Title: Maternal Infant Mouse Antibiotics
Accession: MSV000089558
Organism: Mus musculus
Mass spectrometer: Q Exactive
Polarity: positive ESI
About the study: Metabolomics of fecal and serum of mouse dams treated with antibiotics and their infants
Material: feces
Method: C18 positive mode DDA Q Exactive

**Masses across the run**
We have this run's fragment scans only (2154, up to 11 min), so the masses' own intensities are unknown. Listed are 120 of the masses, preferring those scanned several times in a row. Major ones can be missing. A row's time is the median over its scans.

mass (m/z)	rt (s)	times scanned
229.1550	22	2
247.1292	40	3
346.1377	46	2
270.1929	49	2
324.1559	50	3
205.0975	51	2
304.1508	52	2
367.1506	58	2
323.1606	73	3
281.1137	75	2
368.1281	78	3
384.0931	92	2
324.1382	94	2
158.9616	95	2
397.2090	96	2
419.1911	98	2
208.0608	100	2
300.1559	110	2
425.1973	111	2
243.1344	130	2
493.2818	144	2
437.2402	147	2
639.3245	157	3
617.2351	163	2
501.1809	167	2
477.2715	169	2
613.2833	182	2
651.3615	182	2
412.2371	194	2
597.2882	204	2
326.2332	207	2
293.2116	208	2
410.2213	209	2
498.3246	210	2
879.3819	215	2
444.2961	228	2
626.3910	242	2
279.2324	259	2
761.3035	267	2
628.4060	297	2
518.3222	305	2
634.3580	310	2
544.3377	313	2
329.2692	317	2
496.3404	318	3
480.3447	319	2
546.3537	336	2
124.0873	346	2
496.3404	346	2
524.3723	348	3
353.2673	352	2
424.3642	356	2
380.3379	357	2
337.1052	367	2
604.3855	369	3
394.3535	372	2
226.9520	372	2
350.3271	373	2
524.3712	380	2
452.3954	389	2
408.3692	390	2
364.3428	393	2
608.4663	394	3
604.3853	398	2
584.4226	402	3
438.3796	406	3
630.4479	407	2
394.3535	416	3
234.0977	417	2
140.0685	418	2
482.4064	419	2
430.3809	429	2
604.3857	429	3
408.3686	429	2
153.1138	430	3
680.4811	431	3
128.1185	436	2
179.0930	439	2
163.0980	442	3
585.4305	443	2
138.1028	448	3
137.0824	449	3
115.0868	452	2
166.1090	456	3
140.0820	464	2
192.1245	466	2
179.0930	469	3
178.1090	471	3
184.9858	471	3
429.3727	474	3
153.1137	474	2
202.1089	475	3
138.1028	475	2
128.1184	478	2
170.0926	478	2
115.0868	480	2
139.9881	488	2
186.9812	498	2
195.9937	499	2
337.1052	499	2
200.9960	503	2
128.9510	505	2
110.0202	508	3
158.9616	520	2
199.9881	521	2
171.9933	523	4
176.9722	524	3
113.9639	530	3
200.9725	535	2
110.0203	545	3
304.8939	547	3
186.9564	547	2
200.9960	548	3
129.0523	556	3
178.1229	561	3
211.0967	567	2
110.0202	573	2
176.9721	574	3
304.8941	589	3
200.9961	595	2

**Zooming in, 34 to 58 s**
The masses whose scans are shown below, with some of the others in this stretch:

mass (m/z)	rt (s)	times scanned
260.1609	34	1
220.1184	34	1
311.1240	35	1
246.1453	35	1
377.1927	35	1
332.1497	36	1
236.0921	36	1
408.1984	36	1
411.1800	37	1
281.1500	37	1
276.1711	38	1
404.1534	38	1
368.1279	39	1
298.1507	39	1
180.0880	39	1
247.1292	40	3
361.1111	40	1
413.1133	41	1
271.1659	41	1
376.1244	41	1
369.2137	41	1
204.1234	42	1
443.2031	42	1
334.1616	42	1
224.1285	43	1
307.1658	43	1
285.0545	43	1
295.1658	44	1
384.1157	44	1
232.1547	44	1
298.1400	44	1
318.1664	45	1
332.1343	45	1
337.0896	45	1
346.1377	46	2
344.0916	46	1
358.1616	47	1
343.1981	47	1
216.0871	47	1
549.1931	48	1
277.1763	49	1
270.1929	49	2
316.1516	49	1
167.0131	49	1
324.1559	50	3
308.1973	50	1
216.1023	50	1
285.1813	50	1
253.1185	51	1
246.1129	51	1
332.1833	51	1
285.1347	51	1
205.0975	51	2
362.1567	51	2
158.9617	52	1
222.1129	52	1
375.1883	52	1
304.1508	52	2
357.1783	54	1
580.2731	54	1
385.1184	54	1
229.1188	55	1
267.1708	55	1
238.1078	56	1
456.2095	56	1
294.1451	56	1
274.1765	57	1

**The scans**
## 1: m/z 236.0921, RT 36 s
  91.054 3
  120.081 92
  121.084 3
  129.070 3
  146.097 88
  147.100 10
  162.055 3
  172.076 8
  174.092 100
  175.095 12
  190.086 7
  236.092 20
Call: Ion C12H14NO4+, likely [M+H]+ of C12H13NO4; structure open. Likely class: Carboxylic acids and derivatives.
Peaks: 120.081 C8H10N+ loss of C4H4O4 | 146.097 C10H12N+ loss of C2H2O4 | 172.076 C11H10NO+ loss of CH2O2 + H2O | 174.092 C11H12NO+ loss of CH2O3 | 190.086 C11H12NO2+ loss of CH2O2 | 236.092 C12H14NO4+ (precursor)
Ranked candidates for C12H13NO4 [M+H]+: 2-(2-oxopropanoylamino)-3-phenylpropanoic acid, CC(=O)C(=O)NC(Cc1ccccc1)C(=O)O, p=14% | 2-(ethenoxycarbonylamino)-3-phenylpropanoic acid, C=COC(=O)NC(Cc1ccccc1)C(=O)O, p=5% | none of these, p=81%

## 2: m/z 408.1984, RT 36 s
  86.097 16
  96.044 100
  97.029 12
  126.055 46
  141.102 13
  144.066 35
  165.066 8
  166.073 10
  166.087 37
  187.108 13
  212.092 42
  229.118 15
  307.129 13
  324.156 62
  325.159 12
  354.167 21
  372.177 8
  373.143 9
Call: Ion C16H30N3O9+, likely [M+H]+ of C16H29N3O9; structure open.
Peaks: 86.097 C5H12N+ | 96.044 C5H6NO+ | 97.029 C5H5O2+ | 126.055 C6H8NO2+ | 141.102 C7H13N2O+ | 144.066 C6H10NO3+ | 165.066 C8H9N2O2+ | 166.087 C9H12NO2+ | 187.108 C8H15N2O3+ | 212.092 C10H14NO4+ loss of C6H16N2O5 | 229.118 C10H17N2O4+ loss of C6H13NO5 | 307.129 C15H19N2O5+ | 324.156 C15H22N3O5+ | 354.167 C16H24N3O6+ loss of 3 H2O | 372.177 C16H26N3O7+ loss of 2 H2O

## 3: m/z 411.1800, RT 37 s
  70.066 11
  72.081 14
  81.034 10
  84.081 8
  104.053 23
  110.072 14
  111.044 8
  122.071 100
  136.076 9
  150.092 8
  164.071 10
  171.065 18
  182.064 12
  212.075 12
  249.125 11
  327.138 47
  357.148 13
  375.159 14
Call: Mass differences fit 2 H2O to 375.159, 3 H2O to 357.148. Fragments with one fitting formula: 171.065 C8H11O4+, 150.092 C9H12NO+, 136.076 C8H10NO+, 122.071 C6H8N3+, 111.044 C6H7O2+, 110.072 C5H8N3+, 84.081 C5H10N+, 81.034 C5H5O+, 72.081 C4H10N+, 70.066 C4H8N+. No confident formula. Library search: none.

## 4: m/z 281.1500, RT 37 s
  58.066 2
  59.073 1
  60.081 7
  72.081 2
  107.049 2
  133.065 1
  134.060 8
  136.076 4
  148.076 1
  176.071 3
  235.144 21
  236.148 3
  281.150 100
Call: Best ion formula, uncertain: C14H21N2O4+. Likely class: Carboxylic acids and derivatives.
Peaks: 58.066 C3H8N+ | 60.081 C3H10N+ | 72.081 C4H10N+ | 107.049 C7H7O+ loss of C7H14N2O3 | 133.065 C9H9O+ loss of C5H12N2O3 | 134.060 C8H8NO+ loss of C6H13NO3 | 136.076 C8H10NO+ loss of C6H11NO3 | 148.076 C9H10NO+ loss of C5H11NO3 | 176.071 C10H10NO2+ loss of C4H11NO2 | 235.144 C13H19N2O2+ loss of CH2O2 | 281.150 C14H21N2O4+ (precursor)

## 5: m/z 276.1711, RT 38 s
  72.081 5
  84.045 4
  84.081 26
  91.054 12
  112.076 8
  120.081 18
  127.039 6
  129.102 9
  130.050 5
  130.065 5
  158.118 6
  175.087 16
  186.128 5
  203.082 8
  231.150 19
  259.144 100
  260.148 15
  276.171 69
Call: Ion formula C15H22N3O2+; adduct and structure open. Likely class: Carboxylic acids and derivatives.
Peaks: 72.081 C4H10N+ | 84.045 C4H6NO+ loss of C11H16N2O | 84.081 C5H10N+ loss of C10H12N2O2 | 91.054 C7H7+ loss of C8H15N3O2 | 112.076 C6H10NO+ loss of C9H12N2O | 120.081 C8H10N+ loss of C7H12N2O2 | 129.102 C6H13N2O+ loss of C9H9NO | 130.065 C9H8N+ loss of C6H14N2O2 | 158.118 C8H16NO2+ loss of C7H6N2 | 175.087 C10H11N2O+ loss of C5H11NO | 186.128 C13H16N+ loss of C2H6N2O2 | 203.082 C11H11N2O2+ loss of C4H11N | 231.150 C14H19N2O+ loss of CH3NO | 259.144 C15H19N2O2+ loss of NH3 | 276.171 C15H22N3O2+ (precursor)
Ranked candidates for C15H21N3O2 [M+H]+: 3-(4-aminobutyl)-6-benzylpiperazine-2,5-dione, NCCCCC1NC(=O)C(Cc2ccccc2)NC1=O, p=41% | none of these, p=59%

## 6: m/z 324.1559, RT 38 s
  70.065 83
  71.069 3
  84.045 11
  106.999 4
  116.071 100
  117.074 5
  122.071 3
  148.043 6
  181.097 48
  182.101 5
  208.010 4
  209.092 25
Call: Ion C15H22N3O5+, likely [M+H]+ of C15H21N3O5; structure open.
Peaks: 70.065 C4H8N+ | 84.045 C4H6NO+ | 106.999 C2H3O5+ | 116.071 C5H10NO2+ | 181.097 C9H13N2O2+ loss of C6H9NO3 | 209.092 C10H13N2O3+ loss of C5H9NO2
Ranked candidates: O=C1CCC(C(=O)N2CCCC2C(=O)N2CCCC2C(=O)O)N1 as [M+H]+ (in silico), p=23% | Glu-Pro-Pro, NC(CCC(=O)O)C(=O)N1CCCC1C(=O)N1CCCC1C(=O)O as [M+H-H2O]+, p=5% | none of these, p=72%

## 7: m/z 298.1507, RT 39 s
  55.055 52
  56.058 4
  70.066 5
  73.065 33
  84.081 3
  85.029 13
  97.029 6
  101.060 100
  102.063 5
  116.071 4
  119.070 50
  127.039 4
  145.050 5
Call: Formula only (level 4): C11H20O8, [M+NH4]+.
Peaks: 55.055 C4H7+ | 73.065 C4H9O+ | 85.029 C4H5O2+ | 97.029 C5H5O2+ | 101.060 C5H9O2+ loss of C6H15NO6 | 119.070 C5H11O3+ loss of C6H13NO5 | 145.050 C6H9O4+

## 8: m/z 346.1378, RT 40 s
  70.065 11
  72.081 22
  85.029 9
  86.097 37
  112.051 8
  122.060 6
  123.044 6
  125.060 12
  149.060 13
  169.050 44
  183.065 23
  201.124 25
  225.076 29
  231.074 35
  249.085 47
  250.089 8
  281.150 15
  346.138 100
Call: Appears at about the same time as scan 6, and together they fit one molecule, C15H21N3O5, as [M+H]+ there and [M+Na]+ here. That would make the ion C15H21N3NaO5+.
Peaks: 70.065 C4H8N+ | 72.081 C4H10N+ | 85.029 C4H5O2+ | 86.097 C5H12N+ | 112.051 C4H6N3O+ | 122.060 C7H8NO+ | 123.044 C7H7O2+ | 125.060 C7H9O2+ | 149.060 C9H9O2+ loss of C6H12N3NaO3 | 169.050 C8H9O4+ loss of C7H12N3NaO | 183.065 C9H11O4+ loss of C6H10N3NaO | 201.124 C9H17N2O3+ loss of C6H4NNaO2 | 225.076 C11H13O5+ loss of C4H8N3Na | 231.074 C10H12N2NaO3+ loss of C5H9NO2 | 249.085 C10H14N2NaO4+ loss of C5H7NO | 281.150 C14H21N2O4+ loss of CNNaO | 346.138 C15H21N3NaO5+ (precursor)

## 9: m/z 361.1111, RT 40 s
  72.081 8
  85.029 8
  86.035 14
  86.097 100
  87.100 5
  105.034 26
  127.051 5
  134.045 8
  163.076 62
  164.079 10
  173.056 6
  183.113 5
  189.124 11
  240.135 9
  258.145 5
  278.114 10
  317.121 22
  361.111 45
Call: Mass differences fit CO2 to 317.121. Fragments with one fitting formula: 173.056 C6H9N2O4+, 127.051 C5H7N2O2+, 86.097 C5H12N+, 85.029 C4H5O2+, 72.081 C4H10N+. Commonly read as 86.097 (leucine or isoleucine immonium), though other structures fit. No confident formula. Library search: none.

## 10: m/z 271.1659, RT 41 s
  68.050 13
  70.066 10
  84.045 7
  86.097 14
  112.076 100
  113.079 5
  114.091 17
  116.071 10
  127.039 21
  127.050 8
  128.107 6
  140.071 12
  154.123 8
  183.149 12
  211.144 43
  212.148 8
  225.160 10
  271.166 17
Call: Ion C13H23N2O4+, likely [M+H]+ of C13H22N2O4; structure open.
Peaks: 68.050 C4H6N+ | 70.066 C4H8N+ | 84.045 C4H6NO+ loss of C9H17NO3 | 86.097 C5H12N+ loss of C8H11NO4 | 112.076 C6H10NO+ loss of C7H13NO3 | 114.091 C6H12NO+ loss of C7H11NO3 | 116.071 C5H10NO2+ loss of C8H13NO2 | 127.039 C6H7O3+ loss of C7H16N2O | 127.050 C5H7N2O2+ loss of C8H16O2 | 128.107 C7H14NO+ loss of C6H9NO3 | 140.071 C7H10NO2+ loss of C6H13NO2 | 154.123 C9H16NO+ loss of C4H7NO3 | 183.149 C10H19N2O+ loss of C3H4O3 | 211.144 C11H19N2O2+ loss of C2H4O2 | 225.160 C12H21N2O2+ loss of CH2O2 | 271.166 C13H23N2O4+ (precursor)

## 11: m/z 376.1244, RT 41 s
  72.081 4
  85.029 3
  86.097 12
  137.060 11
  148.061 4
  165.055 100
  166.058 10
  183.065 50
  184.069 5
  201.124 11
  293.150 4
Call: Ion C15H22NO10+, likely [M+NH4]+ of C15H18O10; structure open. Likely class: Organooxygen compounds.
Peaks: 137.060 C8H9O2+ | 165.055 C9H9O3+ | 183.065 C9H11O4+ loss of C6H11NO6
Ranked candidates for C15H18O10 [M+NH4]+: O=C(O)CCc1cc(O)cc(OC2OC(C(=O)O)C(O)C(O)C2O)c1, p=8% | O=C(CCc1cc(O)cc(O)c1)OC1OC(C(=O)O)C(O)C(O)C1O (in silico), p=3% | none of these, p=89%

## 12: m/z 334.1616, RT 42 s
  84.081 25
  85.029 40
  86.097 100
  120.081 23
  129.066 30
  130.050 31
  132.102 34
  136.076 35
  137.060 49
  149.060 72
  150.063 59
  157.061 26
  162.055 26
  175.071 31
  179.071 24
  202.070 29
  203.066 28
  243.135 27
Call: Best ion formula, uncertain: C13H24N3O7+.
Peaks: 84.081 C5H10N+ | 85.029 C4H5O2+ | 86.097 C5H12N+ | 120.081 C8H10N+ | 129.066 C5H9N2O2+ | 130.050 C5H8NO3+ | 132.102 C6H14NO2+ | 136.076 C8H10NO+ loss of C5H14N2O6 | 137.060 C8H9O2+ loss of C5H15N3O5 | 149.060 C9H9O2+ | 157.061 C6H9N2O3+ loss of C7H15NO4 | 162.055 C9H8NO2+ | 175.071 C6H11N2O4+ loss of C7H13NO3 | 179.071 C10H11O3+ | 203.066 C7H11N2O5+ loss of C6H13NO2 | 243.135 C11H19N2O4+ loss of C2H5NO3
Ranked candidates for C13H23N3O7 [M+H]+: Ser-Asp-Leu, CC(C)CC(NC(=O)C(CC(=O)O)NC(=O)C(N)CO)C(=O)O, p=7% | Ile-Asp-Ser, CCC(C)C(N)C(=O)NC(CC(=O)O)C(=O)NC(CO)C(=O)O, p=4% | Ser-Asp-Ile, CCC(C)C(NC(=O)C(CC(=O)O)NC(=O)C(N)CO)C(=O)O, p=3% | none of these, p=86%

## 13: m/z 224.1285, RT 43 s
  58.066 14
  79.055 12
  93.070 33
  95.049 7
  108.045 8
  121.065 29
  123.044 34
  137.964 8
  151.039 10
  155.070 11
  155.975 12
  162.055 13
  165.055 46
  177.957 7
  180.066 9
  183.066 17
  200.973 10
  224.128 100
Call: Ion formula C12H18NO3+; adduct and structure open.
Peaks: 58.066 C3H8N+ loss of C9H10O3 | 79.055 C6H7+ loss of C6H11NO3 | 93.070 C7H9+ loss of C5H9NO3 | 95.049 C6H7O+ loss of C6H11NO2 | 108.045 C6H6NO+ loss of C6H12O2 | 121.065 C8H9O+ loss of C4H9NO2 | 123.044 C7H7O2+ loss of C5H11NO | 151.039 C8H7O3+ loss of C4H11N | 155.070 C8H11O3+ loss of C4H7N | 162.055 C9H8NO2+ | 165.055 C9H9O3+ loss of C3H9N | 180.066 C9H10NO3+ loss of C3H8 | 224.128 C12H18NO3+ (precursor)

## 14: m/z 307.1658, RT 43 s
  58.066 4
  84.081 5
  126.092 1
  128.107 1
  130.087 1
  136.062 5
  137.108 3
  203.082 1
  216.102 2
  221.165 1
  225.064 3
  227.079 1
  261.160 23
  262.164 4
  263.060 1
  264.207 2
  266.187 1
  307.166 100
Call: Ion formula C16H23N2O4+; adduct and structure open.
Peaks: 58.066 C3H8N+ | 84.081 C5H10N+ | 128.107 C7H14NO+ loss of C9H9NO3 | 130.087 C6H12NO2+ loss of C10H11NO2 | 137.108 C8H13N2+ loss of C8H10O4 | 203.082 C11H11N2O2+ loss of C5H12O2 | 216.102 C13H14NO2+ loss of C3H9NO2 | 261.160 C15H21N2O2+ loss of CH2O2 | 307.166 C16H23N2O4+ (precursor)

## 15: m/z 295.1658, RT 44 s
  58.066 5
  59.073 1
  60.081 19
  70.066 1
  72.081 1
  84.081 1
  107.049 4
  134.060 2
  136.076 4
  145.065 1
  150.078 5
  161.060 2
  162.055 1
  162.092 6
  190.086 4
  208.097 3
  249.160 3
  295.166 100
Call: Ion C15H23N2O4+, likely [M]+ of C15H23N2O4; structure open. Likely class: Carboxylic acids and derivatives.
Peaks: 58.066 C3H8N+ | 60.081 C3H10N+ | 70.066 C4H8N+ | 72.081 C4H10N+ | 84.081 C5H10N+ | 107.049 C7H7O+ loss of C8H16N2O3 | 134.060 C8H8NO+ loss of C7H15NO3 | 136.076 C8H10NO+ loss of C7H13NO3 | 145.065 C10H9O+ loss of C5H14N2O3 | 161.060 C10H9O2+ loss of C5H14N2O2 | 162.055 C9H8NO2+ loss of C6H15NO2 | 162.092 C10H12NO+ loss of C5H11NO3 | 190.086 C11H12NO2+ loss of C4H11NO2 | 208.097 C11H14NO3+ loss of C4H9NO | 249.160 C14H21N2O2+ loss of CH2O2 | 295.166 C15H23N2O4+ (precursor)
Ranked candidates for C15H23N2O4 [M]+: CC(C(=O)NC(Cc1ccc(O)cc1)C(=O)O)[N+](C)(C)C (in silico), p=22% | none of these, p=78%

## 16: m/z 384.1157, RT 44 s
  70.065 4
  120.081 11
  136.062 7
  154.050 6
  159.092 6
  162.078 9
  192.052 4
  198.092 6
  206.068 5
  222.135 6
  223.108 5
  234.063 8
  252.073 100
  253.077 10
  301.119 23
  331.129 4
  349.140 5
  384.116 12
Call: Tentative: S-N6-succinyladenosine (C14H17N5O8, [M+H]+), O=C(O)CC(Nc1ncnc2c1ncn2C1OC(CO)C(O)C1O)C(=O)O, or a close isomer.
Peaks: 136.062 C5H6N5+ | 162.078 C7H8N5+ | 206.068 C8H8N5O2+ loss of C6H10O6 | 234.063 C9H8N5O3+ loss of C5H10O5 | 252.073 C9H10N5O4+ loss of C5H8O4 | 384.116 C14H18N5O8+ (precursor)

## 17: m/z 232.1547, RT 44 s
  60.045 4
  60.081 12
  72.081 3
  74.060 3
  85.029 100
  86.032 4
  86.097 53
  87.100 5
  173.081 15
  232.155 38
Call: CAR 4:0, C11H21NO4, [M+H]+; acylcarnitine by its class-specific fragments.
Peaks: 60.081 C3H10N+ loss of C8H12O4 | 85.029 C4H5O2+ loss of C7H17NO2 | 86.097 C5H12N+ loss of C6H10O4 | 173.081 C8H13O4+ loss of C3H9N | 232.155 C11H22NO4+ (precursor)

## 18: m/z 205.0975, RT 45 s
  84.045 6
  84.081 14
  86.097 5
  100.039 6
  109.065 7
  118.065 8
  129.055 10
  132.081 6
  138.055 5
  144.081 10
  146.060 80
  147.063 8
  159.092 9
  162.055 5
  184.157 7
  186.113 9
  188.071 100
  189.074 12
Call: [M+H]+ of C11H12N2O2. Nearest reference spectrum Tryptophan, NC(Cc1c[nH]c2ccccc12)C(=O)O; the fit is partial, so an isomer is as likely. Could also be O=C(O)CNCc1c[nH]c2ccccc12. Class: Indoles and derivatives.
Peaks: 118.065 C8H8N+ loss of C3H5NO2 | 132.081 C9H10N+ loss of C2H3NO2 | 144.081 C10H10N+ loss of CH3NO2 | 146.060 C9H8NO+ loss of C2H5NO | 159.092 C10H11N2+ loss of CH2O2 | 188.071 C11H10NO2+ loss of NH3

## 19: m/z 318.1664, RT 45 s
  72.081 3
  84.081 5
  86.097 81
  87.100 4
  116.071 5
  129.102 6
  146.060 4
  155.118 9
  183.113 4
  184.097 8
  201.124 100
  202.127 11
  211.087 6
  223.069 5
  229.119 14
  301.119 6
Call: Ion C13H24N3O6+, likely [M+H]+ of C13H23N3O6; structure open.
Peaks: 84.081 C5H10N+ | 86.097 C5H12N+ | 116.071 C5H10NO2+ | 129.102 C6H13N2O+ loss of C7H11NO5 | 155.118 C8H15N2O+ loss of C5H9NO5 | 183.113 C9H15N2O2+ loss of C4H9NO4 | 184.097 C9H14NO3+ loss of C4H10N2O3 | 201.124 C9H17N2O3+ loss of C4H7NO3 | 229.119 C10H17N2O4+ loss of C3H7NO2
Ranked candidates for C13H23N3O6 [M+H]+: Asp-Ile-Ala, CCC(C)C(NC(=O)C(N)CC(=O)O)C(=O)NC(C)C(=O)O, p=16% | Leu-Asp-Ala, CC(C)CC(N)C(=O)NC(CC(=O)O)C(=O)NC(C)C(=O)O, p=9% | Asp-Leu-Ala, CC(C)CC(NC(=O)C(N)CC(=O)O)C(=O)NC(C)C(=O)O, p=7% | Ile-Asp-Ala, CCC(C)C(N)C(=O)NC(CC(=O)O)C(=O)NC(C)C(=O)O, p=4% | none of these, p=64%

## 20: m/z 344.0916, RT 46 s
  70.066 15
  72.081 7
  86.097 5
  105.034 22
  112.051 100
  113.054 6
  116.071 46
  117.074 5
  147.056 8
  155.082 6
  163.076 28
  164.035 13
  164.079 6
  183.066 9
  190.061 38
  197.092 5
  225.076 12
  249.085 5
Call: Candidate ion formulas, none certain: C13H18N3O6S+ 0.80. If right, neutral C13H17N3O6S, [M+H]+. If C13H18N3O6S+: fragments: 225.076 C11H13O5+, 197.092 C9H13N2O3+, 190.061 C9H8N3O2+, 183.066 C9H11O4+, 164.035 C8H6NO3+, 163.076 C10H11O2+, 155.082 C7H11N2O2+, 147.056 C8H7N2O+, 116.071 C5H10NO2+, 112.051 C4H6N3O+, 105.034 C7H5O+, 86.097 C5H12N+, 72.081 C4H10N+, 70.066 C4H8N+. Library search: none.

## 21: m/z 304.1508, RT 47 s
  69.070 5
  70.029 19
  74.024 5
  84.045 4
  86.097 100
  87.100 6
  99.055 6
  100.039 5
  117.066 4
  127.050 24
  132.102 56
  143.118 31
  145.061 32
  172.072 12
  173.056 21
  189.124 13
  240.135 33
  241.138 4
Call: Ion C12H22N3O6+, likely [M+H]+ of C12H21N3O6; structure open. Likely class: Polypeptides.
Peaks: 69.070 C5H9+ | 70.029 C3H4NO+ | 74.024 C2H4NO2+ | 84.045 C4H6NO+ | 86.097 C5H12N+ | 99.055 C4H7N2O+ | 100.039 C4H6NO2+ | 117.066 C4H9N2O2+ loss of C8H13NO4 | 127.050 C5H7N2O2+ loss of C7H15NO4 | 132.102 C6H14NO2+ loss of C6H8N2O4 | 143.118 C7H15N2O+ loss of C5H7NO5 | 145.061 C5H9N2O3+ loss of C7H13NO3 | 172.072 C6H10N3O3+ loss of C6H12O3 | 173.056 C6H9N2O4+ loss of C6H13NO2 | 189.124 C8H17N2O3+ loss of C4H5NO3 | 240.135 C11H18N3O3+ loss of CH2O2 + H2O
Ranked candidates for C12H21N3O6 [M+H]+: Asp-Gly-Leu, CC(C)CC(NC(=O)CNC(=O)C(N)CC(=O)O)C(=O)O, p=16% | Asp-Gly-Ile, CCC(C)C(NC(=O)CNC(=O)C(N)CC(=O)O)C(=O)O, p=9% | none of these, p=75%

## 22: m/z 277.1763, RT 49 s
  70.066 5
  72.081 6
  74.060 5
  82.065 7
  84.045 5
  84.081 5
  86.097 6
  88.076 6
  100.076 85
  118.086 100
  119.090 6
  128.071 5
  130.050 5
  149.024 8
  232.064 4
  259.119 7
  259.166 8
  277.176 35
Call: Ion C12H25N2O5+, likely [M+H]+ of C12H24N2O5; structure open. Likely class: Carboxylic acids and derivatives.
Peaks: 70.066 C4H8N+ | 72.081 C4H10N+ | 74.060 C3H8NO+ | 82.065 C5H8N+ loss of C7H17NO5 | 84.045 C4H6NO+ loss of C8H19NO4 | 84.081 C5H10N+ loss of C7H15NO5 | 86.097 C5H12N+ loss of C7H13NO5 | 88.076 C4H10NO+ loss of C8H15NO4 | 100.076 C5H10NO+ loss of C7H15NO4 | 118.086 C5H12NO2+ loss of C7H13NO3 | 128.071 C6H10NO2+ loss of C6H15NO3 | 130.050 C5H8NO3+ loss of C7H17NO2 | 149.024 C8H5O3+ | 259.166 C12H23N2O4+ loss of H2O | 277.176 C12H25N2O5+ (precursor)

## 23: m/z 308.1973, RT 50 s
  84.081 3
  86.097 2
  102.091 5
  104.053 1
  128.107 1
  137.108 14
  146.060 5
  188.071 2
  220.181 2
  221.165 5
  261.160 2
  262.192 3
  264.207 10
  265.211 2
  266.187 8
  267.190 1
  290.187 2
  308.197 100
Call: Ion C16H26N3O3+, likely [M+H]+ of C16H25N3O3; structure open.
Peaks: 84.081 C5H10N+ | 86.097 C5H12N+ | 102.091 C5H12NO+ | 128.107 C7H14NO+ loss of C9H12N2O2 | 137.108 C8H13N2+ loss of C8H13NO3 | 146.060 C9H8NO+ loss of C7H18N2O2 | 220.181 C13H22N3+ loss of C3H4O3 | 221.165 C13H21N2O+ loss of C3H5NO2 | 261.160 C15H21N2O2+ loss of CH5NO | 262.192 C15H24N3O+ loss of CH2O2 | 264.207 C15H26N3O+ loss of CO2 | 266.187 C14H24N3O2+ loss of C2H2O | 290.187 C16H24N3O2+ loss of H2O | 308.197 C16H26N3O3+ (precursor)

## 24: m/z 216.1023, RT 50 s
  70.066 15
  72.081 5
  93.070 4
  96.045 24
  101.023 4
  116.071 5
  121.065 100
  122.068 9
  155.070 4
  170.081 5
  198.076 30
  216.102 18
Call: Ion formula C13H14NO2+; adduct and structure open.
Peaks: 70.066 C4H8N+ loss of C9H6O2 | 96.045 C5H6NO+ loss of C8H8O | 116.071 C5H10NO2+ loss of C8H4 | 121.065 C8H9O+ loss of C5H5NO | 216.102 C13H14NO2+ (precursor)

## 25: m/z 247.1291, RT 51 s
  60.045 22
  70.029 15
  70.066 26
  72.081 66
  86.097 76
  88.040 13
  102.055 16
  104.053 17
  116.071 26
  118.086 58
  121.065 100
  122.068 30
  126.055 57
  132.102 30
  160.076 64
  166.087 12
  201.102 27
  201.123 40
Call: Ion C10H19N2O5+, likely [M+H]+ of C10H18N2O5; structure open. Likely class: Carboxylic acids and derivatives.
Peaks: 60.045 C2H6NO+ loss of C8H13NO4 | 70.029 C3H4NO+ loss of C7H15NO4 | 70.066 C4H8N+ loss of C6H11NO5 | 72.081 C4H10N+ loss of C6H9NO5 | 86.097 C5H12N+ loss of C5H7NO5 | 88.040 C3H6NO2+ loss of C7H13NO3 | 102.055 C4H8NO2+ loss of C6H11NO3 | 116.071 C5H10NO2+ loss of C5H9NO3 | 118.086 C5H12NO2+ loss of C5H7NO3 | 121.065 C8H9O+ | 126.055 C6H8NO2+ loss of C4H11NO3 | 132.102 C6H14NO2+ loss of C4H5NO3 | 166.087 C9H12NO2+ | 201.123 C9H17N2O3+ loss of CH2O2
Ranked candidates for C10H18N2O5 [M+H]+: Asp-Ile, CCC(C)C(NC(=O)C(N)CC(=O)O)C(=O)O, p=8% | aspartylleucine, CC(C)CC(NC(=O)C(N)CC(=O)O)C(=O)O, p=3% | none of these, p=89%

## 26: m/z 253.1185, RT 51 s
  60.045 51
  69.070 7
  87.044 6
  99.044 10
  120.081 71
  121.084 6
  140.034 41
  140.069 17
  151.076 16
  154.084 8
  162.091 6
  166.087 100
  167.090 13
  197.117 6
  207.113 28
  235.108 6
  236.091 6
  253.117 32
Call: Level 3: C12H16N2O4 | [M+H]+ | Ser-phe or isomer | NC(CO)C(=O)NC(Cc1ccccc1)C(=O)O. Belongs to Organic acids and derivatives / Carboxylic acids and derivatives.
Peaks: 60.045 C2H6NO+ loss of C10H11NO3 | 69.070 C5H9+ loss of C7H8N2O4 | 120.081 C8H10N+ loss of C4H7NO4 | 162.091 C10H12NO+ loss of C2H5NO3 | 166.087 C9H12NO2+ loss of C3H5NO2 | 207.113 C11H15N2O2+ loss of CH2O2 | 235.108 C12H15N2O3+ loss of H2O | 253.117 C12H17N2O4+ (precursor)

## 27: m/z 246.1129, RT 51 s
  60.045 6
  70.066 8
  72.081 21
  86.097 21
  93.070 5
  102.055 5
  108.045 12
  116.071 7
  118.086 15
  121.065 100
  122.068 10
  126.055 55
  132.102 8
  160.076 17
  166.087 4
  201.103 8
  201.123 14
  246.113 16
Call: Ion formula C14H16NO3+; adduct and structure open.
Peaks: 60.045 C2H6NO+ loss of C12H10O2 | 70.066 C4H8N+ loss of C10H8O3 | 72.081 C4H10N+ loss of C10H6O3 | 93.070 C7H9+ loss of C7H7NO3 | 102.055 C4H8NO2+ loss of C10H8O | 108.045 C6H6NO+ loss of C8H10O2 | 116.071 C5H10NO2+ loss of C9H6O | 121.065 C8H9O+ loss of C6H7NO2 | 126.055 C6H8NO2+ loss of C8H8O | 160.076 C10H10NO+ loss of C4H6O2 | 166.087 C9H12NO2+ loss of C5H4O | 246.113 C14H16NO3+ (precursor)

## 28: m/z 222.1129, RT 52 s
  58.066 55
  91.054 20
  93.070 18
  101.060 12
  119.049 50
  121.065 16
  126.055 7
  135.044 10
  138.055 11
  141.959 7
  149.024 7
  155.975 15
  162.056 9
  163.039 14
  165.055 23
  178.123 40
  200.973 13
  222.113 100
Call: Ion formula C12H16NO3+; adduct and structure open.
Peaks: 58.066 C3H8N+ loss of C9H8O3 | 91.054 C7H7+ loss of C5H9NO3 | 93.070 C7H9+ loss of C5H7NO3 | 101.060 C5H9O2+ loss of C7H7NO | 119.049 C8H7O+ loss of C4H9NO2 | 121.065 C8H9O+ loss of C4H7NO2 | 126.055 C6H8NO2+ loss of C6H8O | 135.044 C8H7O2+ loss of C4H9NO | 138.055 C7H8NO2+ loss of C5H8O | 149.024 C8H5O3+ loss of C4H11N | 162.056 C9H8NO2+ loss of C3H8O | 163.039 C9H7O3+ loss of C3H9N | 165.055 C9H9O3+ loss of C3H7N | 178.123 C11H16NO+ loss of CO2 | 222.113 C12H16NO3+ (precursor)

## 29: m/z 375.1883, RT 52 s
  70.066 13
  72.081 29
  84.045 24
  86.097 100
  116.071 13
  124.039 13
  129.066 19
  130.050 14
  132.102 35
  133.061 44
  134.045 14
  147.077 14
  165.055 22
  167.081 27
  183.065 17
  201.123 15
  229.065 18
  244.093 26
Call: Best ion formula, uncertain: C15H27N4O7+. This ion alone may not settle the call.
Peaks: 70.066 C4H8N+ | 72.081 C4H10N+ | 84.045 C4H6NO+ | 86.097 C5H12N+ | 116.071 C5H10NO2+ | 124.039 C6H6NO2+ | 129.066 C5H9N2O2+ | 130.050 C5H8NO3+ | 132.102 C6H14NO2+ | 133.061 C4H9N2O3+ | 134.045 C4H8NO4+ | 147.077 C5H11N2O3+ | 165.055 C9H9O3+ | 167.081 C8H11N2O2+ | 183.065 C9H11O4+ loss of C6H16N4O3 | 201.123 C9H17N2O3+ loss of C6H10N2O4 | 244.093 C9H14N3O5+ loss of C6H13NO2

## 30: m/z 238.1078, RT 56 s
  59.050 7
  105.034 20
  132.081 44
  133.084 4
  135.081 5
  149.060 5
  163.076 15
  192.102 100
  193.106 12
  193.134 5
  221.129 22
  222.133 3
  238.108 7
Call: Ion C12H16NO4+, likely [M+H]+ of C12H15NO4; structure open. Likely class: Carboxylic acids and derivatives.
Peaks: 59.050 C3H7O+ loss of C9H9NO3 | 105.034 C7H5O+ loss of C5H11NO3 | 132.081 C9H10N+ loss of C3H6O4 | 135.081 C9H11O+ loss of C3H5NO3 | 149.060 C9H9O2+ loss of C3H7NO2 | 163.076 C10H11O2+ loss of C2H5NO2 | 192.102 C11H14NO2+ loss of CH2O2 | 238.108 C12H16NO4+ (precursor)

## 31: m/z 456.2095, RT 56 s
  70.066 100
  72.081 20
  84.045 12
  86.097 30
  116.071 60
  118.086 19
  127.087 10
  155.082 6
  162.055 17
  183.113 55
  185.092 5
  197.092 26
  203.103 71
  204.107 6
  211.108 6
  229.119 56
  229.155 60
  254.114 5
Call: Ion C19H30N5O8+, likely [M+H]+ of C19H29N5O8; structure open.
Peaks: 70.066 C4H8N+ | 72.081 C4H10N+ | 84.045 C4H6NO+ | 86.097 C5H12N+ | 116.071 C5H10NO2+ | 118.086 C5H12NO2+ | 127.087 C6H11N2O+ | 155.082 C7H11N2O2+ | 162.055 C9H8NO2+ | 183.113 C9H15N2O2+ | 185.092 C8H13N2O3+ | 197.092 C9H13N2O3+ | 203.103 C8H15N2O4+ | 211.108 C10H15N2O3+ | 229.119 C10H17N2O4+ | 229.155 C11H21N2O3+ | 254.114 C11H16N3O4+

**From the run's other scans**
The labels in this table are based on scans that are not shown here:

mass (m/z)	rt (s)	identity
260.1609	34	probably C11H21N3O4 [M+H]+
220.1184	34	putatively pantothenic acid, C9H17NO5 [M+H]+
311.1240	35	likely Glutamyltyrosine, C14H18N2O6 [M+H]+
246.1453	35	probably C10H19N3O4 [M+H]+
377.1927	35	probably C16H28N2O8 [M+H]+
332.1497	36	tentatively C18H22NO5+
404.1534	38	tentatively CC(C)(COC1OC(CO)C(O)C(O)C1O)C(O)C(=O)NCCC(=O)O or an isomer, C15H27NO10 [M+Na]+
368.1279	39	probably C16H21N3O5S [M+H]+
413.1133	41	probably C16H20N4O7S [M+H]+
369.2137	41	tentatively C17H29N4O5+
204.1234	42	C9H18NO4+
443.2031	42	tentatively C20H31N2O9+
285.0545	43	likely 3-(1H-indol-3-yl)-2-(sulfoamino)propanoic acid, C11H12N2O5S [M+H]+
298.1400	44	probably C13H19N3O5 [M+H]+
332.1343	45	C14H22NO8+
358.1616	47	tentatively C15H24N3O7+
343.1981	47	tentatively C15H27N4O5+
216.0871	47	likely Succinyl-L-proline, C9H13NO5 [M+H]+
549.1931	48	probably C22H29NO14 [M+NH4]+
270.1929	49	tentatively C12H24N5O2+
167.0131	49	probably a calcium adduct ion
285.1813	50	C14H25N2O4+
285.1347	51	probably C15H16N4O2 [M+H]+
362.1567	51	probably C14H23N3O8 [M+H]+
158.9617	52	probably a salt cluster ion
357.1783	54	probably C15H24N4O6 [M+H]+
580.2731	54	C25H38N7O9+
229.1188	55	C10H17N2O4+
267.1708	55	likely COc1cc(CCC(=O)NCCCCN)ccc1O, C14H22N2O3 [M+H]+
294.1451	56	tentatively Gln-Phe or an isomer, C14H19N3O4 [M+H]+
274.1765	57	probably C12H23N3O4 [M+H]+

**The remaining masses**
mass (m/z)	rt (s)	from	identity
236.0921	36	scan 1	probably C12H13NO4 [M+H]+
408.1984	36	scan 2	probably C16H29N3O9 [M+H]+
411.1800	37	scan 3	unknown
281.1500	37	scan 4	tentatively C14H21N2O4+
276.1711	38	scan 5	C15H22N3O2+
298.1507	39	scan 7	probably C11H20O8 [M+NH4]+
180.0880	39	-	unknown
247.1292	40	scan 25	probably C10H18N2O5 [M+H]+
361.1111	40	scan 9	unknown
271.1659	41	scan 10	probably C13H22N2O4 [M+H]+
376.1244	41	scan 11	probably C15H18O10 [M+NH4]+
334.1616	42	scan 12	tentatively C13H24N3O7+
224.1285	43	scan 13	C12H18NO3+
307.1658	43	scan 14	C16H23N2O4+
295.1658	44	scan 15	probably C15H23N2O4 [M]+
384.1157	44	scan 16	tentatively S-N6-succinyladenosine or an isomer, C14H17N5O8 [M+H]+
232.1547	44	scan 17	CAR 4:0, C11H21NO4 [M+H]+
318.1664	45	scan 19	probably C13H23N3O6 [M+H]+
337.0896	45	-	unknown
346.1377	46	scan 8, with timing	probably [M+Na]+ of the molecule that gives 324.1559 (C15H21N3O5)
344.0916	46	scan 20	unknown
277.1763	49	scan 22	probably C12H24N2O5 [M+H]+
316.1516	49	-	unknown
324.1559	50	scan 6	probably C15H21N3O5 [M+H]+
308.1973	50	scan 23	probably C16H25N3O3 [M+H]+
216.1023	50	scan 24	C13H14NO2+
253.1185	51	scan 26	tentatively Ser-phe or an isomer, C12H16N2O4 [M+H]+
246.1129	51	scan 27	C14H16NO3+
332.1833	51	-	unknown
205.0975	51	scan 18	tentatively Tryptophan or an isomer, C11H12N2O2 [M+H]+
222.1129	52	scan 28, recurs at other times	C12H16NO3+ (perhaps background, or a peak's tail)
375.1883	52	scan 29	tentatively C15H27N4O7+
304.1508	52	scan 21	probably C12H21N3O6 [M+H]+
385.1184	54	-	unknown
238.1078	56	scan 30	probably C12H15NO4 [M+H]+
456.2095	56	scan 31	probably C19H29N5O8 [M+H]+

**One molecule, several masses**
- At 50 s, 2 masses probably come from one molecule, C15H21N3O5: 324.1559 [M+H]+ and 346.1377 [M+Na]+.